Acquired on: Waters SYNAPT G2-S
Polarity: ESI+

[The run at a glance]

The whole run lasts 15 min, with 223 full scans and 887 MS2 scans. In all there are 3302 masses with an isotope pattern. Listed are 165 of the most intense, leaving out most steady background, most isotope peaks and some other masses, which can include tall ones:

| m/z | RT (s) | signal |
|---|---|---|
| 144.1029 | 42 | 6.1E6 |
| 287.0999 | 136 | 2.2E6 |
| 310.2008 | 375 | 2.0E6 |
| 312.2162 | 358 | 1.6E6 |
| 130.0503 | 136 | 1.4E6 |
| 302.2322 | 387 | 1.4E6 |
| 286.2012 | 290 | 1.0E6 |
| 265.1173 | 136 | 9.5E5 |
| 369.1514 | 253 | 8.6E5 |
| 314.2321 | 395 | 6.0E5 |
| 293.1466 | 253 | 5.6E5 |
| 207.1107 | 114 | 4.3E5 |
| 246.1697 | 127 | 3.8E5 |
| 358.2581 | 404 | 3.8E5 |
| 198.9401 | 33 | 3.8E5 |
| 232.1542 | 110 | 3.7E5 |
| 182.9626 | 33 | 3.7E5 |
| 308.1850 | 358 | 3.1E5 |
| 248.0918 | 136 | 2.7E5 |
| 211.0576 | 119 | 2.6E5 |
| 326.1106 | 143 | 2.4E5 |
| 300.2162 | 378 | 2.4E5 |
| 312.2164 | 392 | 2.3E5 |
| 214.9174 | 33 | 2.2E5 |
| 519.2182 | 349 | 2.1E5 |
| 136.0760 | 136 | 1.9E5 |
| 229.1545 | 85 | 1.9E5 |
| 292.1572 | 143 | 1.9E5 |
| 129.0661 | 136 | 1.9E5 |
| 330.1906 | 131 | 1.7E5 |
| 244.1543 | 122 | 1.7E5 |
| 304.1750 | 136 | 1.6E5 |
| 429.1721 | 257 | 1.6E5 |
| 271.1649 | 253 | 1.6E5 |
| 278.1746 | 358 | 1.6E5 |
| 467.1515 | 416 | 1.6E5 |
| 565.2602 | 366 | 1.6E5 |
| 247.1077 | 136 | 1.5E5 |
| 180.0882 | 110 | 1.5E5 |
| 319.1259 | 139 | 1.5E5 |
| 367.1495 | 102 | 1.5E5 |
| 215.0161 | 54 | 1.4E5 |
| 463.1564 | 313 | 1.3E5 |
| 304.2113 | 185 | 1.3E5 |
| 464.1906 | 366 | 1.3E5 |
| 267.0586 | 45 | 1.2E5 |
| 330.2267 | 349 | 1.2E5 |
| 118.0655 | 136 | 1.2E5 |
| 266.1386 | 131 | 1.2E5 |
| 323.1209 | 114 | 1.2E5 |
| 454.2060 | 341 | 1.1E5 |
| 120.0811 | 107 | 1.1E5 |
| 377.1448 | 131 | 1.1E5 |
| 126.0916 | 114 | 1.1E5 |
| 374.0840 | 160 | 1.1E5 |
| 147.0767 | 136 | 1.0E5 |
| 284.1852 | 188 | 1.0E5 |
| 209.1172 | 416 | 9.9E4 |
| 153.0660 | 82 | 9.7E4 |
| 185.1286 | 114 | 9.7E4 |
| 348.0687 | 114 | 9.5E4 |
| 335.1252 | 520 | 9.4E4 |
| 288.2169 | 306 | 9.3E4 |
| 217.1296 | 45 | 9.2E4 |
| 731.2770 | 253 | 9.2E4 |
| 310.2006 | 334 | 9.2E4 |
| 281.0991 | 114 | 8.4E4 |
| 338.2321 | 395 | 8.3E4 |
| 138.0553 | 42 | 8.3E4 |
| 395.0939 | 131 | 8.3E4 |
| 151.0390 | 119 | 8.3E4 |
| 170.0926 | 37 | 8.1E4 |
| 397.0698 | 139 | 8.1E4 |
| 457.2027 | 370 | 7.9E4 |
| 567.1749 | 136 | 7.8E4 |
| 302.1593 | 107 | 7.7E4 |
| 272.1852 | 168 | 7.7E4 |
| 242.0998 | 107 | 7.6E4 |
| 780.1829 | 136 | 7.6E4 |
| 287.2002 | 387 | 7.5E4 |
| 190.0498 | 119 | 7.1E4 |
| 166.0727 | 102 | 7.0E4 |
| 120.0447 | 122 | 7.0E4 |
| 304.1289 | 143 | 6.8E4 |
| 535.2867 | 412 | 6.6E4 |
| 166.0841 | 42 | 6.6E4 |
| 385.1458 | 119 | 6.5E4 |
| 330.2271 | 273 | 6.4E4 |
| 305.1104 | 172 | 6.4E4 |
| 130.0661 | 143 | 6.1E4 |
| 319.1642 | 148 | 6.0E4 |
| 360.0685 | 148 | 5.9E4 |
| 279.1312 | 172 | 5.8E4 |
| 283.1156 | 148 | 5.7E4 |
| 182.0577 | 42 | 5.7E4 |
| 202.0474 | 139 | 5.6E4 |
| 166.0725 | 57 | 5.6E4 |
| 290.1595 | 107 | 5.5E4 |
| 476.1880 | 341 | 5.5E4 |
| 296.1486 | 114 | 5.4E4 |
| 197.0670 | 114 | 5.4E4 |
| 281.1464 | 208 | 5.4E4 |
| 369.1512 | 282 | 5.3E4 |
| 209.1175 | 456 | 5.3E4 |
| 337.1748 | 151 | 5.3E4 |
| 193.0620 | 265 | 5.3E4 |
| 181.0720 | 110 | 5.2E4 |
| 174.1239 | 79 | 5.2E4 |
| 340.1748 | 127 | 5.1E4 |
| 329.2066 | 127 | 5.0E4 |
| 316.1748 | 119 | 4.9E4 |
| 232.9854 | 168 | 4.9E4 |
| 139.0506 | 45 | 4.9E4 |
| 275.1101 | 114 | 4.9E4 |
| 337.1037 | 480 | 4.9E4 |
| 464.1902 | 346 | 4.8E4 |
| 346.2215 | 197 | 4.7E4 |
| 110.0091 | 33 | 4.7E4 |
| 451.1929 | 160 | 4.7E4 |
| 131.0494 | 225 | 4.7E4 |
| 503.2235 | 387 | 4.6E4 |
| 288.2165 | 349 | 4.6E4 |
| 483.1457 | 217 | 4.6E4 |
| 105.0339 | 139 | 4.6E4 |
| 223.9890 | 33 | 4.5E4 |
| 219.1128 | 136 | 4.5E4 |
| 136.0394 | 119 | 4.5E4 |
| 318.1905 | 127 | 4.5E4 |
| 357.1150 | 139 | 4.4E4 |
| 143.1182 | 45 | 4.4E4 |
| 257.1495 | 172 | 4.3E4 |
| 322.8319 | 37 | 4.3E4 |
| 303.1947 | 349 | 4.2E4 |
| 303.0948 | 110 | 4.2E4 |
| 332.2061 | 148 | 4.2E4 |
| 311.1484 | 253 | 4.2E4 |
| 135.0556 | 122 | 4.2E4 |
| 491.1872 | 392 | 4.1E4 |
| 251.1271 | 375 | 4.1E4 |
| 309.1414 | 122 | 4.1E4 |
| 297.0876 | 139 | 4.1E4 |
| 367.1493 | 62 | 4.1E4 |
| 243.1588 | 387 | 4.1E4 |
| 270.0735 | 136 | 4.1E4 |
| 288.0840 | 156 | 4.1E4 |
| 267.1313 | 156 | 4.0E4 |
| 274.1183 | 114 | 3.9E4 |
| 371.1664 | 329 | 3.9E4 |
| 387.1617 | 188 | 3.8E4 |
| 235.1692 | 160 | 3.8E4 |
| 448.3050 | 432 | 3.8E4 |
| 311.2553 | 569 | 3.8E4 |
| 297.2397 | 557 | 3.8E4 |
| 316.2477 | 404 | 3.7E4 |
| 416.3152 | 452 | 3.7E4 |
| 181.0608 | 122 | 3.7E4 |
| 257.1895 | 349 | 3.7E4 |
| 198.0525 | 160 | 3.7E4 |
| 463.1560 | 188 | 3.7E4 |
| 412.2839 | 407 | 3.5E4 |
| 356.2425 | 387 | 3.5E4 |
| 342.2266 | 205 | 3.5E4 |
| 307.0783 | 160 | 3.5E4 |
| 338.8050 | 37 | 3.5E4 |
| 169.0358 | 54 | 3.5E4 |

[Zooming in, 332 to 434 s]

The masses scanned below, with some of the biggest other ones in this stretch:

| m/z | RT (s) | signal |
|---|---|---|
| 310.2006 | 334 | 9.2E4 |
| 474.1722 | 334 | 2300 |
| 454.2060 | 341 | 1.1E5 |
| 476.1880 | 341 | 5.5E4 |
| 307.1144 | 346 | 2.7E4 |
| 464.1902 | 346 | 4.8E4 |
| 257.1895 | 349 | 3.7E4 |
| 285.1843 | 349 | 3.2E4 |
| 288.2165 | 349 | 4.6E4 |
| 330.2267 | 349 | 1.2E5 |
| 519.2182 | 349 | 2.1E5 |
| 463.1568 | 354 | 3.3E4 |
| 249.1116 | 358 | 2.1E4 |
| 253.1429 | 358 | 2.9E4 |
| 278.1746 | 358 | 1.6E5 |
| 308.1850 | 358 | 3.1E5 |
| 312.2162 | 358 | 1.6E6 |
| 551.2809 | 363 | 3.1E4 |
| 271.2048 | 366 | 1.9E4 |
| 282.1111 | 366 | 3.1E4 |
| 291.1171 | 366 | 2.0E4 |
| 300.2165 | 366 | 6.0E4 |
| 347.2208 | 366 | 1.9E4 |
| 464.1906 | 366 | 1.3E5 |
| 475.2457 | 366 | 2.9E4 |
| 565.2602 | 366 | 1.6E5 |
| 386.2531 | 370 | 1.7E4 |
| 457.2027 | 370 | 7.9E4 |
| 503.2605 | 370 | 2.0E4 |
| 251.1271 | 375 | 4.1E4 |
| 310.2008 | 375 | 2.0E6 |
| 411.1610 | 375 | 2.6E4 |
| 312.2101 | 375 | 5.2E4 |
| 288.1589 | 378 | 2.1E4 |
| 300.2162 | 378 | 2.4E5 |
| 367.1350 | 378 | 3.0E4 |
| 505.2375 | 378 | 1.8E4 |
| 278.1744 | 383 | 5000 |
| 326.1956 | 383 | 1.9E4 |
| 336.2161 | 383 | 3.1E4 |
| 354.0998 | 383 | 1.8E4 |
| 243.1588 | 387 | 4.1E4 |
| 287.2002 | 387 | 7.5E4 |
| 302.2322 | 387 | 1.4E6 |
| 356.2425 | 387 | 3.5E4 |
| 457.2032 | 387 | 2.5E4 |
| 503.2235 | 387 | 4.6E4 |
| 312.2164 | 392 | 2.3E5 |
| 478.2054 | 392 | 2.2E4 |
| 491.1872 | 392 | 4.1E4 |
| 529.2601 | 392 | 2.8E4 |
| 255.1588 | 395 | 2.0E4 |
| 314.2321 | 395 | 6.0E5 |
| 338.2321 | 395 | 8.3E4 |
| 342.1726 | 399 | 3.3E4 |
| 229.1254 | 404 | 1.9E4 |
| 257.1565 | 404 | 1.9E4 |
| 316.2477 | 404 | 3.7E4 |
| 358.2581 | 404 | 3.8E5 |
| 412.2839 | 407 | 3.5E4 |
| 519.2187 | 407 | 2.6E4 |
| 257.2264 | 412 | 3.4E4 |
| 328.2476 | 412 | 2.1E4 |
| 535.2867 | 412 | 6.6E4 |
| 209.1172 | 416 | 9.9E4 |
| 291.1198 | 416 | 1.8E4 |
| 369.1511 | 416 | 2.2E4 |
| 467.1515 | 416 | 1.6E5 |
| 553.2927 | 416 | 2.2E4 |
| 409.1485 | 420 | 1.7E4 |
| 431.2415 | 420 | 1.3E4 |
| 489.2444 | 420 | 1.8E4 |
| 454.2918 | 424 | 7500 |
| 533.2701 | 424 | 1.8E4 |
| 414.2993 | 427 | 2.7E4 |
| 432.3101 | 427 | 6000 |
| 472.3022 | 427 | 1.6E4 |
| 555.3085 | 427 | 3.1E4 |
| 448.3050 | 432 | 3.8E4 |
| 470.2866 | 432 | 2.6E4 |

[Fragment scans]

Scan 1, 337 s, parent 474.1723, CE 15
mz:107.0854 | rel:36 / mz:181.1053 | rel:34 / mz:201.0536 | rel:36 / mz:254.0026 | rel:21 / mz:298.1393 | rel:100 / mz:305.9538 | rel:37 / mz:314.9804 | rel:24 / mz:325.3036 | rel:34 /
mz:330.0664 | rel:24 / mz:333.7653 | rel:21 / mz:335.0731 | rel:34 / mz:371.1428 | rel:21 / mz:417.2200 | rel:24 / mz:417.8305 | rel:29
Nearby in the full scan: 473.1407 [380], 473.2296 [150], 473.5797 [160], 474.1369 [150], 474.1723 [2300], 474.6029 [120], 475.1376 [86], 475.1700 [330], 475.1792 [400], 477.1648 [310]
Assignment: Best ion formula, uncertain: C22H29NNaO9+. This ion alone may not settle the call.

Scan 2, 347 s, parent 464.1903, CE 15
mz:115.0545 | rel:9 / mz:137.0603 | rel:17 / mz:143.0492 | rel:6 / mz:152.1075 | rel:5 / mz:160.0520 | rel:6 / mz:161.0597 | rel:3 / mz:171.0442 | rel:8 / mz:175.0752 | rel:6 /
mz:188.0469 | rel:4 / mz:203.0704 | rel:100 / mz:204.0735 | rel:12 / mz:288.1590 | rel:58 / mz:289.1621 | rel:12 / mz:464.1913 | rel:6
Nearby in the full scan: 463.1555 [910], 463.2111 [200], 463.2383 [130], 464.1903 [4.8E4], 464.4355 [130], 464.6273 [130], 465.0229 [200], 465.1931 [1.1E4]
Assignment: Likely formula C23H29NO9 ([M+H]+, ion C23H30NO9+). Confidence 0.95.
Peak assignments: 115.0545 C9H7+; 137.0603 C8H9O2+; 143.0492 C10H7O+; 152.1075 C9H14NO+; 171.0442 C11H7O2+; 175.0752 C11H11O2+; 203.0704 C12H11O3+; 288.1590 C17H22NO3+ (C6H8O6 lost); 464.1913 C23H30NO9+ (precursor)
Chance of each structure for C23H29NO9 [M+H]+: COc1cc(C=CC=CC(=O)N2CCCCC2)ccc1OC1OC(C(=O)O)C(O)C(O)C1O (in silico): 0.21; COc1ccc(C=CC=CC(=O)N2CCCCC2)cc1OC1OC(C(=O)O)C(O)C(O)C1O (in silico): 0.03; other: 0.76

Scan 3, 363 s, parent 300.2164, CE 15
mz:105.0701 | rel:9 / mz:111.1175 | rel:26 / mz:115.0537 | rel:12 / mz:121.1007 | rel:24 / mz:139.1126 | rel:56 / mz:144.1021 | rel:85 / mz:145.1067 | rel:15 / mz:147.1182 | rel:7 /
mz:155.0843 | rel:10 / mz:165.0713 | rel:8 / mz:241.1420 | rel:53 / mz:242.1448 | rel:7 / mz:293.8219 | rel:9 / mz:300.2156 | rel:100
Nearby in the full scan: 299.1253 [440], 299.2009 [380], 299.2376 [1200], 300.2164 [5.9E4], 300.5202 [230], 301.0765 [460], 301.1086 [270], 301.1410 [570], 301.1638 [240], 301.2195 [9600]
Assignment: The ion is C16H30NO4+. Confidence 1.00. Likely class: Fatty Acyls.
Peak assignments: 105.0701 C8H9+; 111.1175 C8H15+ (C8H15NO4 lost); 115.0537 C9H7+; 121.1007 C9H13+ (C7H17NO4 lost); 139.1126 C9H15O+ (C7H15NO3 lost); 144.1021 C7H14NO2+ (C9H16O2 lost); 147.1182 C11H15+; 155.0843 C12H11+; 241.1420 C13H21O4+ (C3H9N lost); 300.2156 C16H30NO4+ (precursor)

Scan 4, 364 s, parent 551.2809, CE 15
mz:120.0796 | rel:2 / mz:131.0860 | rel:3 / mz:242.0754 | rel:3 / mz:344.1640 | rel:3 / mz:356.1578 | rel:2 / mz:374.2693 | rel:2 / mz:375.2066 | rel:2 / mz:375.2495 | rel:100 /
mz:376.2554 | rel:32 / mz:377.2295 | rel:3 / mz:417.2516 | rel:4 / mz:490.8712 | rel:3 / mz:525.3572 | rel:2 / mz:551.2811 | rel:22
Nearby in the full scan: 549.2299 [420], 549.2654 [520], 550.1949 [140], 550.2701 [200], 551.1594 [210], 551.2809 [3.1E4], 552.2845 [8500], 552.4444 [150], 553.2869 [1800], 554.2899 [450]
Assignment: Best ion formula, uncertain: C27H44NaO10+. Confidence 0.54.
Peak assignments: 375.2495 C21H36NaO4+ (C6H8O6 lost); 551.2811 C27H44NaO10+ (precursor)

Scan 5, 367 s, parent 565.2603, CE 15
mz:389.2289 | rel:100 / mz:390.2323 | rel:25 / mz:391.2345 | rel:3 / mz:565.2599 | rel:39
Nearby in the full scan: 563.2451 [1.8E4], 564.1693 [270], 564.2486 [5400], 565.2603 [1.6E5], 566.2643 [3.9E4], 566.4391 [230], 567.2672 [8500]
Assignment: Likely formula C27H42O11 ([M+Na]+, ion C27H42NaO11+). Confidence 0.99. Likely class: Steroids and steroid derivatives.
Peak assignments: 389.2289 C21H34NaO5+ (C6H8O6 lost); 565.2599 C27H42NaO11+ (precursor)
Chance of each structure for C27H42O11 [M+Na]+: Cortolone-3-glucuronide, CC12CC(OC3OC(C(=O)O)C(O)C(O)C3O)CCC1CCC1C2C(=O)CC2(C)C1CCC2(O)C(O)CO: 0.21; CC12CCC(O)CC1CCC1C2C(O)CC2(C)C1CCC2(O)C(=O)COC1OC(C(=O)O)C(O)C(O)C1O: 0.11; CC12CCC(OC3OC(C(=O)O)C(O)C(O)C3O)CC1CCC1C2C(O)CC2(C)C1CCC2(O)C(=O)CO: 0.08; CC12CC(=O)C(OC3OC(C(=O)O)C(O)C(O)C3O)CC1CCC1C2C(O)CC2(C)C1CCC2(O)CCO: 0.05; other: 0.55

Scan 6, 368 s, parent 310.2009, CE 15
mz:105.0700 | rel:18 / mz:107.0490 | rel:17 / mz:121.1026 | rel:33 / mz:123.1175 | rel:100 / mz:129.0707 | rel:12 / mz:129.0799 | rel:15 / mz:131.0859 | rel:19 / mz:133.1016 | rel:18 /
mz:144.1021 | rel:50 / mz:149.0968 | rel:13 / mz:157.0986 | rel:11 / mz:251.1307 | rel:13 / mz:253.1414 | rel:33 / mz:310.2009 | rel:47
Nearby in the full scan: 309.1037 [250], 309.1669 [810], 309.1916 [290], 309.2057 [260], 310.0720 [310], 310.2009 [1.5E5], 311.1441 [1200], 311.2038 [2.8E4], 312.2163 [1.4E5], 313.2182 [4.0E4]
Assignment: Best ion formula, uncertain: C17H28NO4+. Confidence 0.80.
Peak assignments: 105.0700 C8H9+; 107.0490 C7H7O+; 121.1026 C9H13+ (C8H15NO4 lost); 123.1175 C9H15+ (C8H13NO4 lost); 129.0707 C10H9+; 131.0859 C10H11+ (C7H17NO4 lost); 133.1016 C10H13+ (C7H15NO4 lost); 144.1021 C7H14NO2+ (C10H14O2 lost); 149.0968 C10H13O+ (C7H15NO3 lost); 253.1414 C14H21O4+ (C3H7N lost); 310.2009 C17H28NO4+ (precursor)

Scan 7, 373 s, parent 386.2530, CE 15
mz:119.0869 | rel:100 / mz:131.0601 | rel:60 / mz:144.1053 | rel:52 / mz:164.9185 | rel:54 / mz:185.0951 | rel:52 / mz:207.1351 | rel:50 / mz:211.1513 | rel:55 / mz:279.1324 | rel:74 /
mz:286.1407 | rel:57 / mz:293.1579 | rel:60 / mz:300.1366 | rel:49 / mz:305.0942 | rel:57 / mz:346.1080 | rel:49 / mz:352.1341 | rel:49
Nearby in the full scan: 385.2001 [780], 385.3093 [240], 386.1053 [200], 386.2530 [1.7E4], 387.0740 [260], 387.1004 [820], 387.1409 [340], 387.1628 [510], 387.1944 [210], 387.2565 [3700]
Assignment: Best ion formula, uncertain: C20H36NO6+. Some main peaks are unassigned, so the spectrum may be mixed.

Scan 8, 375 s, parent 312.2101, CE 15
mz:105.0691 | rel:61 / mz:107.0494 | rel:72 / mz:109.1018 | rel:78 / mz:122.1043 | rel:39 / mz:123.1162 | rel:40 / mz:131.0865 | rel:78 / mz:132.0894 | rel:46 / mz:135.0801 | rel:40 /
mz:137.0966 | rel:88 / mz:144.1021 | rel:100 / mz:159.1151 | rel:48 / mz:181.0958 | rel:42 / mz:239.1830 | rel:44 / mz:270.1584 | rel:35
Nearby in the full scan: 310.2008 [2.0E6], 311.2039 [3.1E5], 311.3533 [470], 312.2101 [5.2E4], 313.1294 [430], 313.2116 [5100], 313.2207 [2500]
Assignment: Fragments with one fitting formula: 131.0865 C10H11+, 109.1018 C8H13+.

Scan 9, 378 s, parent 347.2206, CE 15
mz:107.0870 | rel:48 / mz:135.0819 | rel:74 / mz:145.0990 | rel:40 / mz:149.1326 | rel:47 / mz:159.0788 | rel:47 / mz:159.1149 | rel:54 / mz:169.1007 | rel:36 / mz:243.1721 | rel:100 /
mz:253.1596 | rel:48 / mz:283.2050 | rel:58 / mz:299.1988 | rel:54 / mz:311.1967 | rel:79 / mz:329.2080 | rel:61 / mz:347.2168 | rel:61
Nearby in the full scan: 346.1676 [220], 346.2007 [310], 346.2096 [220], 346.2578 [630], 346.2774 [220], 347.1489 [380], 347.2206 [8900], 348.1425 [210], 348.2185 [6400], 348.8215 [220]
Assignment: The ion is C21H31O4+. Confidence 1.00.
Peak assignments: 107.0870 C8H11+; 135.0819 C9H11O+; 149.1326 C11H17+ (C10H14O4 lost); 169.1007 C13H13+ (C8H18O4 lost); 253.1596 C18H21O+; 283.2050 C20H27O+ (CH2O2 + H2O lost); 299.1988 C20H27O2+ (CH4O2 lost)

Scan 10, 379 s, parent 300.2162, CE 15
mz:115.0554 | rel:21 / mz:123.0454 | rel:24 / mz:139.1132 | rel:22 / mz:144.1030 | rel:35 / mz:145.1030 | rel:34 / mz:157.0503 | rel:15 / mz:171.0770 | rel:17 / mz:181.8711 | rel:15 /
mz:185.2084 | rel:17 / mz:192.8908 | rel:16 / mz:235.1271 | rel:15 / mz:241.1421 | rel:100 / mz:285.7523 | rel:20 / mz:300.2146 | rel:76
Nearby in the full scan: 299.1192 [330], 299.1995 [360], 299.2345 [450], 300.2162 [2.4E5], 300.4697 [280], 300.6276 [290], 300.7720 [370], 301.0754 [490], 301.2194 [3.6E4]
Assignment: Best ion formula, uncertain: C16H30NO4+.

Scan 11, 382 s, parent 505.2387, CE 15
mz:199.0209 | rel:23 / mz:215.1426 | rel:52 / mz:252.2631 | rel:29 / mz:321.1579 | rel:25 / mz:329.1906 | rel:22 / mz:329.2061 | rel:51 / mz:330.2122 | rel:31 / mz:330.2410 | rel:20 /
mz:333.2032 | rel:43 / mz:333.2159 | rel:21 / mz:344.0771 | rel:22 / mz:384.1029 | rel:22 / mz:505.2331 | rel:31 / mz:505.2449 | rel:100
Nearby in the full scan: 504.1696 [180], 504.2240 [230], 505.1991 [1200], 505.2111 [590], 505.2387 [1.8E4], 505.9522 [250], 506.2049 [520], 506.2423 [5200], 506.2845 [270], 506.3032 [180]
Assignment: The ion is C25H38NaO9+. This scan alone may not settle the call.

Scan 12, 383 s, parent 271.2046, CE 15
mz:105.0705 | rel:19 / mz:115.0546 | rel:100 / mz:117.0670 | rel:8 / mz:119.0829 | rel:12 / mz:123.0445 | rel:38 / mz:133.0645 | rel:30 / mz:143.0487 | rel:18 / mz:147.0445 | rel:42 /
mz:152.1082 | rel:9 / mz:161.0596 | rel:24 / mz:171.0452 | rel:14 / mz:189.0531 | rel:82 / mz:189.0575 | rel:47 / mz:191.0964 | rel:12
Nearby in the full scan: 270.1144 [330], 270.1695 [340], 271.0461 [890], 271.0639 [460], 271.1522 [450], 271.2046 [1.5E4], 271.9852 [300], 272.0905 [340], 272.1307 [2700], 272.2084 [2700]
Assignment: The ion is C19H27O+. This scan alone may not settle the call. Some main peaks are unassigned, so the spectrum may be mixed.

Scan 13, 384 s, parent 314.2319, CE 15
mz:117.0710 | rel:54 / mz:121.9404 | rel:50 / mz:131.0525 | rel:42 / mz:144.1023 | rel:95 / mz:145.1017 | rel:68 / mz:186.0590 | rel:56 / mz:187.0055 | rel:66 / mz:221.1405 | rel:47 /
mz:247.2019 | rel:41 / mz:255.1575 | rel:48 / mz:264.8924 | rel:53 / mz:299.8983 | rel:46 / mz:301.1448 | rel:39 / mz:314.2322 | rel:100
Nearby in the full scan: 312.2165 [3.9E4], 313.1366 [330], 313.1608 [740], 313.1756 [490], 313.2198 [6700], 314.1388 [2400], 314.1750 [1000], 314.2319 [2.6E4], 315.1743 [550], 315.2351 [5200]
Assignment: The ion is C17H32NO4+. This scan alone may not settle the call. Some main peaks are unassigned, so the spectrum may be mixed.

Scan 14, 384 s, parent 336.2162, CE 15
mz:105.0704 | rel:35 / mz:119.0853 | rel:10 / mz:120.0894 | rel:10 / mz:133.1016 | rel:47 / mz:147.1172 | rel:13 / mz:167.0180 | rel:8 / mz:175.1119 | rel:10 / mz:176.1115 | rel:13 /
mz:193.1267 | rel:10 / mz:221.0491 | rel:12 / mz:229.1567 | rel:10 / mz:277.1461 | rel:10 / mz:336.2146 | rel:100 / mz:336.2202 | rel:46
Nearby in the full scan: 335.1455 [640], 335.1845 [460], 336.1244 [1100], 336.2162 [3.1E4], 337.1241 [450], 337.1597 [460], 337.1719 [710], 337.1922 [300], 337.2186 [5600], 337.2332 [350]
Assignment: The ion is C19H30NO4+. This scan alone may not settle the call.

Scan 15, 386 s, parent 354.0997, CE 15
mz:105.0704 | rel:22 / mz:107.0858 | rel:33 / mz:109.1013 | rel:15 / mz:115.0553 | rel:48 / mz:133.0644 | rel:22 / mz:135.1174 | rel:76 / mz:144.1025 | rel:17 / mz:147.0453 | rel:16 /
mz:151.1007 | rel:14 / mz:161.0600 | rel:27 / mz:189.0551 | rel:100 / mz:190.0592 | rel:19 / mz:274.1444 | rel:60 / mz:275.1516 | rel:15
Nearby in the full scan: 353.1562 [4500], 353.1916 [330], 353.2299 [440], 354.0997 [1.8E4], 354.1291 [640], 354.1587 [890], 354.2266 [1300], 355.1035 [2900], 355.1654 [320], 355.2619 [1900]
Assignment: Likely formula C16H19NO6S ([M+H]+, ion C16H20NO6S+). This scan alone may not settle the call. Confidence 0.88.
Peak assignments: 105.0704 C8H9+; 107.0858 C8H11+; 109.1013 C8H13+; 115.0553 C9H7+; 133.0644 C9H9O+; 135.1174 C10H15+; 144.1025 C7H14NO2+; 147.0453 C9H7O2+; 161.0600 C10H9O2+ (C6H11NO4S lost); 189.0551 C11H9O3+ (C5H11NO3S lost); 274.1444 C16H20NO3+ (SO3 lost)

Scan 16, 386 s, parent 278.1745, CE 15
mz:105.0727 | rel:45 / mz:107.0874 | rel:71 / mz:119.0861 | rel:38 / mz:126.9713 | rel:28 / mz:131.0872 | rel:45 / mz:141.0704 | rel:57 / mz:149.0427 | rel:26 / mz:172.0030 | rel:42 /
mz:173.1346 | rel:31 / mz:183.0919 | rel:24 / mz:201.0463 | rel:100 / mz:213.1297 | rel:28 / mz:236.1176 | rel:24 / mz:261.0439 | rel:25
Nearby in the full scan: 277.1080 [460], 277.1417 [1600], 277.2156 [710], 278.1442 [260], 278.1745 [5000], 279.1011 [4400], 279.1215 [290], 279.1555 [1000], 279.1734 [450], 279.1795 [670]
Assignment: Best ion formula, uncertain: C16H24NO3+. Some main peaks are unassigned, so the spectrum may be mixed.

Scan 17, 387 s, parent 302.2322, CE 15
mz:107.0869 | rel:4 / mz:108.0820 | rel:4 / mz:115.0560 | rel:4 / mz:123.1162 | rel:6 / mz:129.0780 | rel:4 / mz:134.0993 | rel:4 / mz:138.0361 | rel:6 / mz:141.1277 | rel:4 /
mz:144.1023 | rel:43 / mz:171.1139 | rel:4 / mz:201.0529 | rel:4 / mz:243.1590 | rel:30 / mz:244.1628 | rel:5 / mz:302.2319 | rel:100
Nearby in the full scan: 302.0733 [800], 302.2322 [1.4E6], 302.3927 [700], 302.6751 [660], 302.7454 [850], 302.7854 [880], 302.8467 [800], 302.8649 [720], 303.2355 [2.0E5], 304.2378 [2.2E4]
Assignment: Likely the lipid CAR 9:0 (C16H31NO4, [M+H]+). Confidence 0.74.
Peak assignments: 107.0869 C8H11+; 108.0820 C7H10N+; 123.1162 C9H15+ (C7H17NO4 lost); 141.1277 C9H17O+ (C7H15NO3 lost); 144.1023 C7H14NO2+ (C9H18O2 lost); 243.1590 C13H23O4+ (C3H9N lost); 302.2319 C16H32NO4+ (precursor)

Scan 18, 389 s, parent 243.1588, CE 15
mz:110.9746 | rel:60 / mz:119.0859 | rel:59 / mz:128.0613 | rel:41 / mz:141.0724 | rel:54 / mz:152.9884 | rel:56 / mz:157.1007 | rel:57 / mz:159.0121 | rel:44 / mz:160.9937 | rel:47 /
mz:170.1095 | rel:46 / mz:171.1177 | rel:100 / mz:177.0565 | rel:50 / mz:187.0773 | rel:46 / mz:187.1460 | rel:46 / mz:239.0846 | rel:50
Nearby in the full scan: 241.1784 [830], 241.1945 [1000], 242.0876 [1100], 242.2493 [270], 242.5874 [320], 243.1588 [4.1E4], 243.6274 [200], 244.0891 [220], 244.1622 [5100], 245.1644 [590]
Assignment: Elutes with scan 17, whose fragments include this mass, so it may be a piece formed before the scan. From this scan alone: No confident match or formula.

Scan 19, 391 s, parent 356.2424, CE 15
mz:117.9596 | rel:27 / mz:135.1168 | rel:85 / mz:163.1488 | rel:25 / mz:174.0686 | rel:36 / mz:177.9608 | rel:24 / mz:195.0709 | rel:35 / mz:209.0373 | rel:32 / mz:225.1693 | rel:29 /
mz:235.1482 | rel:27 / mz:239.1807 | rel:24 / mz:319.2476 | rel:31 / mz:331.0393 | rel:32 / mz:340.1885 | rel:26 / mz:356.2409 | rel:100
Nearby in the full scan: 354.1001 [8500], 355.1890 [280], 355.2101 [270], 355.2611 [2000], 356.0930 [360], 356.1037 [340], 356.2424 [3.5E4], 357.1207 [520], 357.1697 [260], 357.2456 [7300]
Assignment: Best ion formula, uncertain: C19H34NO5+. This scan alone may not settle the call. Some main peaks are unassigned, so the spectrum may be mixed.

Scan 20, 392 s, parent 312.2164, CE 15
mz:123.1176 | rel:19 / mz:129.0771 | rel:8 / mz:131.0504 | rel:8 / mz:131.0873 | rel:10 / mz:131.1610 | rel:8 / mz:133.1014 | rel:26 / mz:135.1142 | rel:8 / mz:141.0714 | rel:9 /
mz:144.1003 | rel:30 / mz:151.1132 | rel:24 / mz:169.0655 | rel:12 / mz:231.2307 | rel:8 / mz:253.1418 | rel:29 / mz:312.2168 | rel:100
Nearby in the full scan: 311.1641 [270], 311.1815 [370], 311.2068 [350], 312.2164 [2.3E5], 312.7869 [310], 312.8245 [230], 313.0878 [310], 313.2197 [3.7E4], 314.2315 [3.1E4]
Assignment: Best ion formula, uncertain: C17H30NO4+.

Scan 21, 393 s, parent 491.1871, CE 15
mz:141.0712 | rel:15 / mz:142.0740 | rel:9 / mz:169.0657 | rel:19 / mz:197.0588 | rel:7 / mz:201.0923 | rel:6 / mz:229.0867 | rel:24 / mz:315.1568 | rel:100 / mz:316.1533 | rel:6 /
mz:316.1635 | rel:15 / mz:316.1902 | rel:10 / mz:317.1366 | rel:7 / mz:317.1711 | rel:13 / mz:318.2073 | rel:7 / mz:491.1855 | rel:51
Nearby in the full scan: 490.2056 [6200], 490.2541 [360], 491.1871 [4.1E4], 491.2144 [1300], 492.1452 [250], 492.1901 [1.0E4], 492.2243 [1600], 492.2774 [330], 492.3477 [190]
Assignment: Best ion formula, uncertain: C23H32NaO10+. This scan alone may not settle the call. Confidence 0.83.
Peak assignments: 141.0712 C11H9+; 169.0657 C12H9O+; 201.0923 C13H13O2+; 229.0867 C14H13O3+; 315.1568 C17H24NaO4+ (C6H8O6 lost); 317.1711 C17H26NaO4+ (C6H6O6 lost); 491.1855 C23H32NaO10+ (precursor)

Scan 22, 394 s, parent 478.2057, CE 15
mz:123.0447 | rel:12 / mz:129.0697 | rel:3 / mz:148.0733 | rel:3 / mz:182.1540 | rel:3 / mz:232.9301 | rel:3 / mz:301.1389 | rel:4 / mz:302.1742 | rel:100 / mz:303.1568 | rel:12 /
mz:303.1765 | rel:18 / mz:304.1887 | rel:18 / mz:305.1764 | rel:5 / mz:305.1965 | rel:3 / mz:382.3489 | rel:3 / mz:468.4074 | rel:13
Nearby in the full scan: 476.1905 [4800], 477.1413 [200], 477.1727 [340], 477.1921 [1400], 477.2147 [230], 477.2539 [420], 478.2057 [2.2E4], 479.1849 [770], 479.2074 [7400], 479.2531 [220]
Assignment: Best ion formula, uncertain: C24H32NO9+. This scan alone may not settle the call. Confidence 0.78.
Peak assignments: 123.0447 C7H7O2+; 302.1742 C18H24NO3+ (C6H8O6 lost); 303.1568 C18H23O4+ (C6H9NO5 lost); 305.1764 C18H25O4+ (C6H7NO5 lost)

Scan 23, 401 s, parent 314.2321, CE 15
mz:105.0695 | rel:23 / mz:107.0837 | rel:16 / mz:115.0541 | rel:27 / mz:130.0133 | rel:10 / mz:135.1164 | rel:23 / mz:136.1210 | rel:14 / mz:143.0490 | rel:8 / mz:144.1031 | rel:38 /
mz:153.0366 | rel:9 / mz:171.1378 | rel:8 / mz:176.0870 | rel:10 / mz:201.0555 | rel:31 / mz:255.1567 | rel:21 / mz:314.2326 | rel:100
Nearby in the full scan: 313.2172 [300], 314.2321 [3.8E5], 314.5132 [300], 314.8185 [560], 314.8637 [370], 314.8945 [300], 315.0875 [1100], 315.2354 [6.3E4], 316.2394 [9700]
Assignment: Best ion formula, uncertain: C17H32NO4+. This scan alone may not settle the call.

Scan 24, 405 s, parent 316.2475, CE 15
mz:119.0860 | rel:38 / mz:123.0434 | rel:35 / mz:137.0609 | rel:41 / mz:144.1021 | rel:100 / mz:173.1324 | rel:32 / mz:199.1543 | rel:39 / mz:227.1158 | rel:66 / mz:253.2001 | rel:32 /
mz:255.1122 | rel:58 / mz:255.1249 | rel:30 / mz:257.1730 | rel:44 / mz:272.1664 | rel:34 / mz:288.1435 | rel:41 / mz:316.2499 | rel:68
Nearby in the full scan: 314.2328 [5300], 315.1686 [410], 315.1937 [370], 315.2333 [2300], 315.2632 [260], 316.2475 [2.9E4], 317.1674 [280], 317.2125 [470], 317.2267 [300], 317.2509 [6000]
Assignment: Losses from the precursor: C3H9N to 257.1730.

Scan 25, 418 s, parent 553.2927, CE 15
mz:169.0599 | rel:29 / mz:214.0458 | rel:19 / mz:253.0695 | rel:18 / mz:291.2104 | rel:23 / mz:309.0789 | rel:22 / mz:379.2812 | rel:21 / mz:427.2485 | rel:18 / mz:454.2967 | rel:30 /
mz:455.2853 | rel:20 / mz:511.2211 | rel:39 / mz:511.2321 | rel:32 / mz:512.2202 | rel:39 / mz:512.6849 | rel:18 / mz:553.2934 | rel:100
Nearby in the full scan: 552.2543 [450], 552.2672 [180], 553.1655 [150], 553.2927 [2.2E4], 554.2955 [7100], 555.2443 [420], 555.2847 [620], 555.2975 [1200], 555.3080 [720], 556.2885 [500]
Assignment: Best ion formula, uncertain: C27H46NaO10+. This ion alone may not settle the call.

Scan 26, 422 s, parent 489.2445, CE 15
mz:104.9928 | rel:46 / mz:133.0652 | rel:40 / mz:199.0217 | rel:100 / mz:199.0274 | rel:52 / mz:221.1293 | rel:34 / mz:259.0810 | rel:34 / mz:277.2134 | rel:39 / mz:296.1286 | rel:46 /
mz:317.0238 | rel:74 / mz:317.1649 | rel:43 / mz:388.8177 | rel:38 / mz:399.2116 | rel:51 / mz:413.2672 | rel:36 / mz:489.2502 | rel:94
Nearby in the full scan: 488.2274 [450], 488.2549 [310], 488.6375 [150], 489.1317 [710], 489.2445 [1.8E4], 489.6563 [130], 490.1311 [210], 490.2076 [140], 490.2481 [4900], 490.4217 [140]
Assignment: Best ion formula, uncertain: C25H38NaO8+. This scan alone may not settle the call. Some main peaks are unassigned, so the spectrum may be mixed.

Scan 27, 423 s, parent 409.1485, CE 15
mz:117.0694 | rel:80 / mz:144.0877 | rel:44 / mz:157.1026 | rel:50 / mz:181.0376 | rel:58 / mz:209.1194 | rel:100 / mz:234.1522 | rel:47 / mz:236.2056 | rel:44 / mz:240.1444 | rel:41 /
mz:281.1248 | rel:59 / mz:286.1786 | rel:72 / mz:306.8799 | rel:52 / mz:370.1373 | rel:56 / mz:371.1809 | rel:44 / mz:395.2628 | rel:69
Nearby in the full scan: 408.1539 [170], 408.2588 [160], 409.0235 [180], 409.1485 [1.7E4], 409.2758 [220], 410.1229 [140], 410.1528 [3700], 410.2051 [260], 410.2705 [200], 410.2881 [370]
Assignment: Best ion formula, uncertain: C20H25O9+. This ion alone may not settle the call. Some main peaks are unassigned, so the spectrum may be mixed.

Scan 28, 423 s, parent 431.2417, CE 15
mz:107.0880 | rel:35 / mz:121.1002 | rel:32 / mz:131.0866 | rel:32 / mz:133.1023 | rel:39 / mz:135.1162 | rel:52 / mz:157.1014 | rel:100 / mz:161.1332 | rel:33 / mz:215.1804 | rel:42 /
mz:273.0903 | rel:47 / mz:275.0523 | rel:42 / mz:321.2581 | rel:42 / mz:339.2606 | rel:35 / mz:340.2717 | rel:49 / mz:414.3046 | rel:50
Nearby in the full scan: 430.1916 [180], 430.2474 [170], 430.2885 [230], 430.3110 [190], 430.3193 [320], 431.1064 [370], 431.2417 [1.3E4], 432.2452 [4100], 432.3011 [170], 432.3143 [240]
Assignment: Best ion formula, uncertain: C25H35O6+. Some main peaks are unassigned, so the spectrum may be mixed.

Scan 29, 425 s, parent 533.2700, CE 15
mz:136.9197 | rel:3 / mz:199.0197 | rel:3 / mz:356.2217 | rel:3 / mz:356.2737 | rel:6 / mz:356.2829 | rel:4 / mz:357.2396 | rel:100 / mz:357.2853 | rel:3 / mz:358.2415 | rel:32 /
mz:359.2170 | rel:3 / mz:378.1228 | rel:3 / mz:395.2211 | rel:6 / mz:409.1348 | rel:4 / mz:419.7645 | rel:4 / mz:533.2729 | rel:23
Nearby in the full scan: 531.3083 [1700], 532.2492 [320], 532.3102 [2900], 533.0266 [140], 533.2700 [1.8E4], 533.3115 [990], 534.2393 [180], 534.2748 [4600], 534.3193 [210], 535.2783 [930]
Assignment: Best ion formula, uncertain: C27H42NaO9+. This scan alone may not settle the call. Confidence 0.78.
Peak assignments: 357.2396 C21H34NaO3+ (C6H8O6 lost); 533.2729 C27H42NaO9+ (precursor)

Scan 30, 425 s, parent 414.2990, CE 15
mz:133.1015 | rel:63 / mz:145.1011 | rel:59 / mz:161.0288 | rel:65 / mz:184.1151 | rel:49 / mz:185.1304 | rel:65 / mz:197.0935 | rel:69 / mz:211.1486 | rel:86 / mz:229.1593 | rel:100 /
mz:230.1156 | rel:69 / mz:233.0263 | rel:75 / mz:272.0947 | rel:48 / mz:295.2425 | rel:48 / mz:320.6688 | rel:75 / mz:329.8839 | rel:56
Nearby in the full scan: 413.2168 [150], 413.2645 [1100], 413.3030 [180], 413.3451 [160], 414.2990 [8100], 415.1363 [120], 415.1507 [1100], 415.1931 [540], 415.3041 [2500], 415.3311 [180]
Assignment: The ion is C26H40NO3+. This scan alone may not settle the call. Some main peaks are unassigned, so the spectrum may be mixed.

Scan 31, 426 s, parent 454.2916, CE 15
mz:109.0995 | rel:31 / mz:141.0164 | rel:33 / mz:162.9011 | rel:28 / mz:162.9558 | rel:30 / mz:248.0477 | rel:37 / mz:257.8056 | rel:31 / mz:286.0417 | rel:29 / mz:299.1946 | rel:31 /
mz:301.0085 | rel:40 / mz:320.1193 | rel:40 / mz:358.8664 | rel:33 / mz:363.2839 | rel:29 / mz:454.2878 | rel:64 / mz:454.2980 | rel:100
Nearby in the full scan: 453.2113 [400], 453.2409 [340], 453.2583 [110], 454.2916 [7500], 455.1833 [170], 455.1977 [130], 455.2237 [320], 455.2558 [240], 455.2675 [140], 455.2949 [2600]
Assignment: The ion is C26H41NNaO4+. This ion alone may not settle the call. Some main peaks are unassigned, so the spectrum may be mixed.

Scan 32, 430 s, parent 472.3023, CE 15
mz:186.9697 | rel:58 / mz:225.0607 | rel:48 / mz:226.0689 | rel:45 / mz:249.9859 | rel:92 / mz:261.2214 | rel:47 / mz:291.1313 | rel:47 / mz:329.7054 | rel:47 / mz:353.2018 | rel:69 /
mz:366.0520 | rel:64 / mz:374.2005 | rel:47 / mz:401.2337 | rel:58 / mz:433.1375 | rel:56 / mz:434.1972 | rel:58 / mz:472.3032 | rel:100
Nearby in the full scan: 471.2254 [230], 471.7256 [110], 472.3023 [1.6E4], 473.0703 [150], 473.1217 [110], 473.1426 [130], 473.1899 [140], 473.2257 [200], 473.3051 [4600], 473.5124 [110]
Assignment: Best ion formula, uncertain: C26H43NNaO5+. This scan alone may not settle the call.

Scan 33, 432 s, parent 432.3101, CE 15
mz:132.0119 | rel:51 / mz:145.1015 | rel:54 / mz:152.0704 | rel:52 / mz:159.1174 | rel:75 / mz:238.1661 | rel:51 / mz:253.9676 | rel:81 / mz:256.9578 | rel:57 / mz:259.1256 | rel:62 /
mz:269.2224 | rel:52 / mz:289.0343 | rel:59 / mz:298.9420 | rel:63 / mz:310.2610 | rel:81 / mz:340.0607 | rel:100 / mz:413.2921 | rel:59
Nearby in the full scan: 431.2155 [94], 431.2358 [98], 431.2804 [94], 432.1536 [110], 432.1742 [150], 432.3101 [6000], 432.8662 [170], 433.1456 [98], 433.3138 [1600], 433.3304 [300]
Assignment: The ion is C26H42NO4+. This scan alone may not settle the call. Some main peaks are unassigned, so the spectrum may be mixed.

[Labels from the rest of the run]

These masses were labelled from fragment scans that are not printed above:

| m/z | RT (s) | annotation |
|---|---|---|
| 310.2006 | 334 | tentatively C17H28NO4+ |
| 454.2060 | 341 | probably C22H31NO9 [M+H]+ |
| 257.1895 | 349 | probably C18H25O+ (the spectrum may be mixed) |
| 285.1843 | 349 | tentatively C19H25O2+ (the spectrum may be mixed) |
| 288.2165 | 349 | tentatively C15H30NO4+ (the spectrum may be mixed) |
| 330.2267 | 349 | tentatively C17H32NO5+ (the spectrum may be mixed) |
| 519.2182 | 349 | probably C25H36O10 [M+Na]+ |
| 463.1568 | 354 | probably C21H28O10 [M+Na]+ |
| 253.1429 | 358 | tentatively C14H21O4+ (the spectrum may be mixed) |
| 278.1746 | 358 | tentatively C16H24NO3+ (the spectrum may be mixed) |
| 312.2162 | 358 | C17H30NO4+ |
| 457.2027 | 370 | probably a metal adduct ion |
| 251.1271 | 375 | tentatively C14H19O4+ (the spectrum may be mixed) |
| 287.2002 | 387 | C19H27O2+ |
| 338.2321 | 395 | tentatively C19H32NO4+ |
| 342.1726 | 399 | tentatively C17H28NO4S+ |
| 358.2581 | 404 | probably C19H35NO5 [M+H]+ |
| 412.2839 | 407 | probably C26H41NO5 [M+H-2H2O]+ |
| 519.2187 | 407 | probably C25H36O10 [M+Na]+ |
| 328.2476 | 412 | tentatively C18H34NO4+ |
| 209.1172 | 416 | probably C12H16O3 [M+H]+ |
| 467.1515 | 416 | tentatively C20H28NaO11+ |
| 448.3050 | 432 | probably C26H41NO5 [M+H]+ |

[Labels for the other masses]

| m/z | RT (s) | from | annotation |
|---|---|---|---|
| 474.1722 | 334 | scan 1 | tentatively C22H29NNaO9+ |
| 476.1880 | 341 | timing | probably [M+Na]+ of the molecule that gives 454.2060 (C22H31NO9) |
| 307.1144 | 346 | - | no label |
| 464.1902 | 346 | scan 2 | probably C23H29NO9 [M+H]+ |
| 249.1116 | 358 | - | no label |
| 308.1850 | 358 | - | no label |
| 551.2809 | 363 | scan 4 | tentatively C27H44NaO10+ |
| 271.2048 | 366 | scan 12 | probably C19H27O+ (the spectrum may be mixed) |
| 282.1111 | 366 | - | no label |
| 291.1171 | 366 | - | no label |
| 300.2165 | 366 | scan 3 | C16H30NO4+ |
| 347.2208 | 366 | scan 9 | C21H31O4+ |
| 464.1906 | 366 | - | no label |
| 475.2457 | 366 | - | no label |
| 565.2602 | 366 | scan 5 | probably C27H42O11 [M+Na]+ |
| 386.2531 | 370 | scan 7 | tentatively C20H36NO6+ (the spectrum may be mixed) |
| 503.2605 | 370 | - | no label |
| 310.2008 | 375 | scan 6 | tentatively C17H28NO4+ |
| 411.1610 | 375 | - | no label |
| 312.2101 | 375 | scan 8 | no label |
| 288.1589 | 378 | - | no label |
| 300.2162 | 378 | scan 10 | tentatively C16H30NO4+ |
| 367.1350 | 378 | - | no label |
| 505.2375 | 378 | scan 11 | probably C25H38NaO9+ |
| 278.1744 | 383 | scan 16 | tentatively C16H24NO3+ (the spectrum may be mixed) |
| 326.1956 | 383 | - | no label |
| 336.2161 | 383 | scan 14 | probably C19H30NO4+ |
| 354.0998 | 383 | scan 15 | probably C16H19NO6S [M+H]+ |
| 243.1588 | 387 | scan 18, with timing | probably an in-source fragment of the molecule that gives 302.2322 (likely CAR 9:0) |
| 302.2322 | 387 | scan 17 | likely CAR 9:0, C16H31NO4 [M+H]+ |
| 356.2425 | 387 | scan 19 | tentatively C19H34NO5+ (the spectrum may be mixed) |
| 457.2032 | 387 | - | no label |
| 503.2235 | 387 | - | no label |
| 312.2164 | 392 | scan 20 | tentatively C17H30NO4+ |
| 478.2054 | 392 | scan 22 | tentatively C24H32NO9+ |
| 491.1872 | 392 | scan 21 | tentatively C23H32NaO10+ |
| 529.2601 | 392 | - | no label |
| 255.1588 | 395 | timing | probably an in-source fragment of the molecule that gives 314.2321 (C17H32NO4+) |
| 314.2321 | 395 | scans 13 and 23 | probably C17H32NO4+ (the spectrum may be mixed) |
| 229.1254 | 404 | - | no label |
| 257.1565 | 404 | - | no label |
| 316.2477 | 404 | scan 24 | no label |
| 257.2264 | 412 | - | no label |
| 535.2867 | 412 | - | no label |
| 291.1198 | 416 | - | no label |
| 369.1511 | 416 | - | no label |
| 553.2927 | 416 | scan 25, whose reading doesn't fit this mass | no label |
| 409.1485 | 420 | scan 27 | tentatively C20H25O9+ (the spectrum may be mixed) |
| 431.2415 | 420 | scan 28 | tentatively C25H35O6+ (the spectrum may be mixed) |
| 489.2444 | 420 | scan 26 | tentatively C25H38NaO8+ (the spectrum may be mixed) |
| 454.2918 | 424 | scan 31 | probably C26H41NNaO4+ (the spectrum may be mixed) |
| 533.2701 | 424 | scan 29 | tentatively C27H42NaO9+ |
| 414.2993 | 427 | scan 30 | probably C26H40NO3+ (the spectrum may be mixed) |
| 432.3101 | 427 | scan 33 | probably C26H42NO4+ (the spectrum may be mixed) |
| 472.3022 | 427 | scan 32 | tentatively C26H43NNaO5+ |
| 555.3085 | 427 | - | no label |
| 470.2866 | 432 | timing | probably [M+Na]+ of the molecule that gives 448.3050 (C26H41NO5) |

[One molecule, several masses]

- At 341 s, 2 masses probably come from one molecule, C22H31NO9: 454.2060 [M+H]+ and 476.1880 [M+Na]+.
- At 387 s, 2 masses probably come from one molecule, likely CAR 9:0 (C16H31NO4): 302.2322 [M+H]+ and 243.1588 fragment.
- At 432 s, 2 masses probably come from one molecule, C26H41NO5: 448.3050 [M+H]+ and 470.2866 [M+Na]+.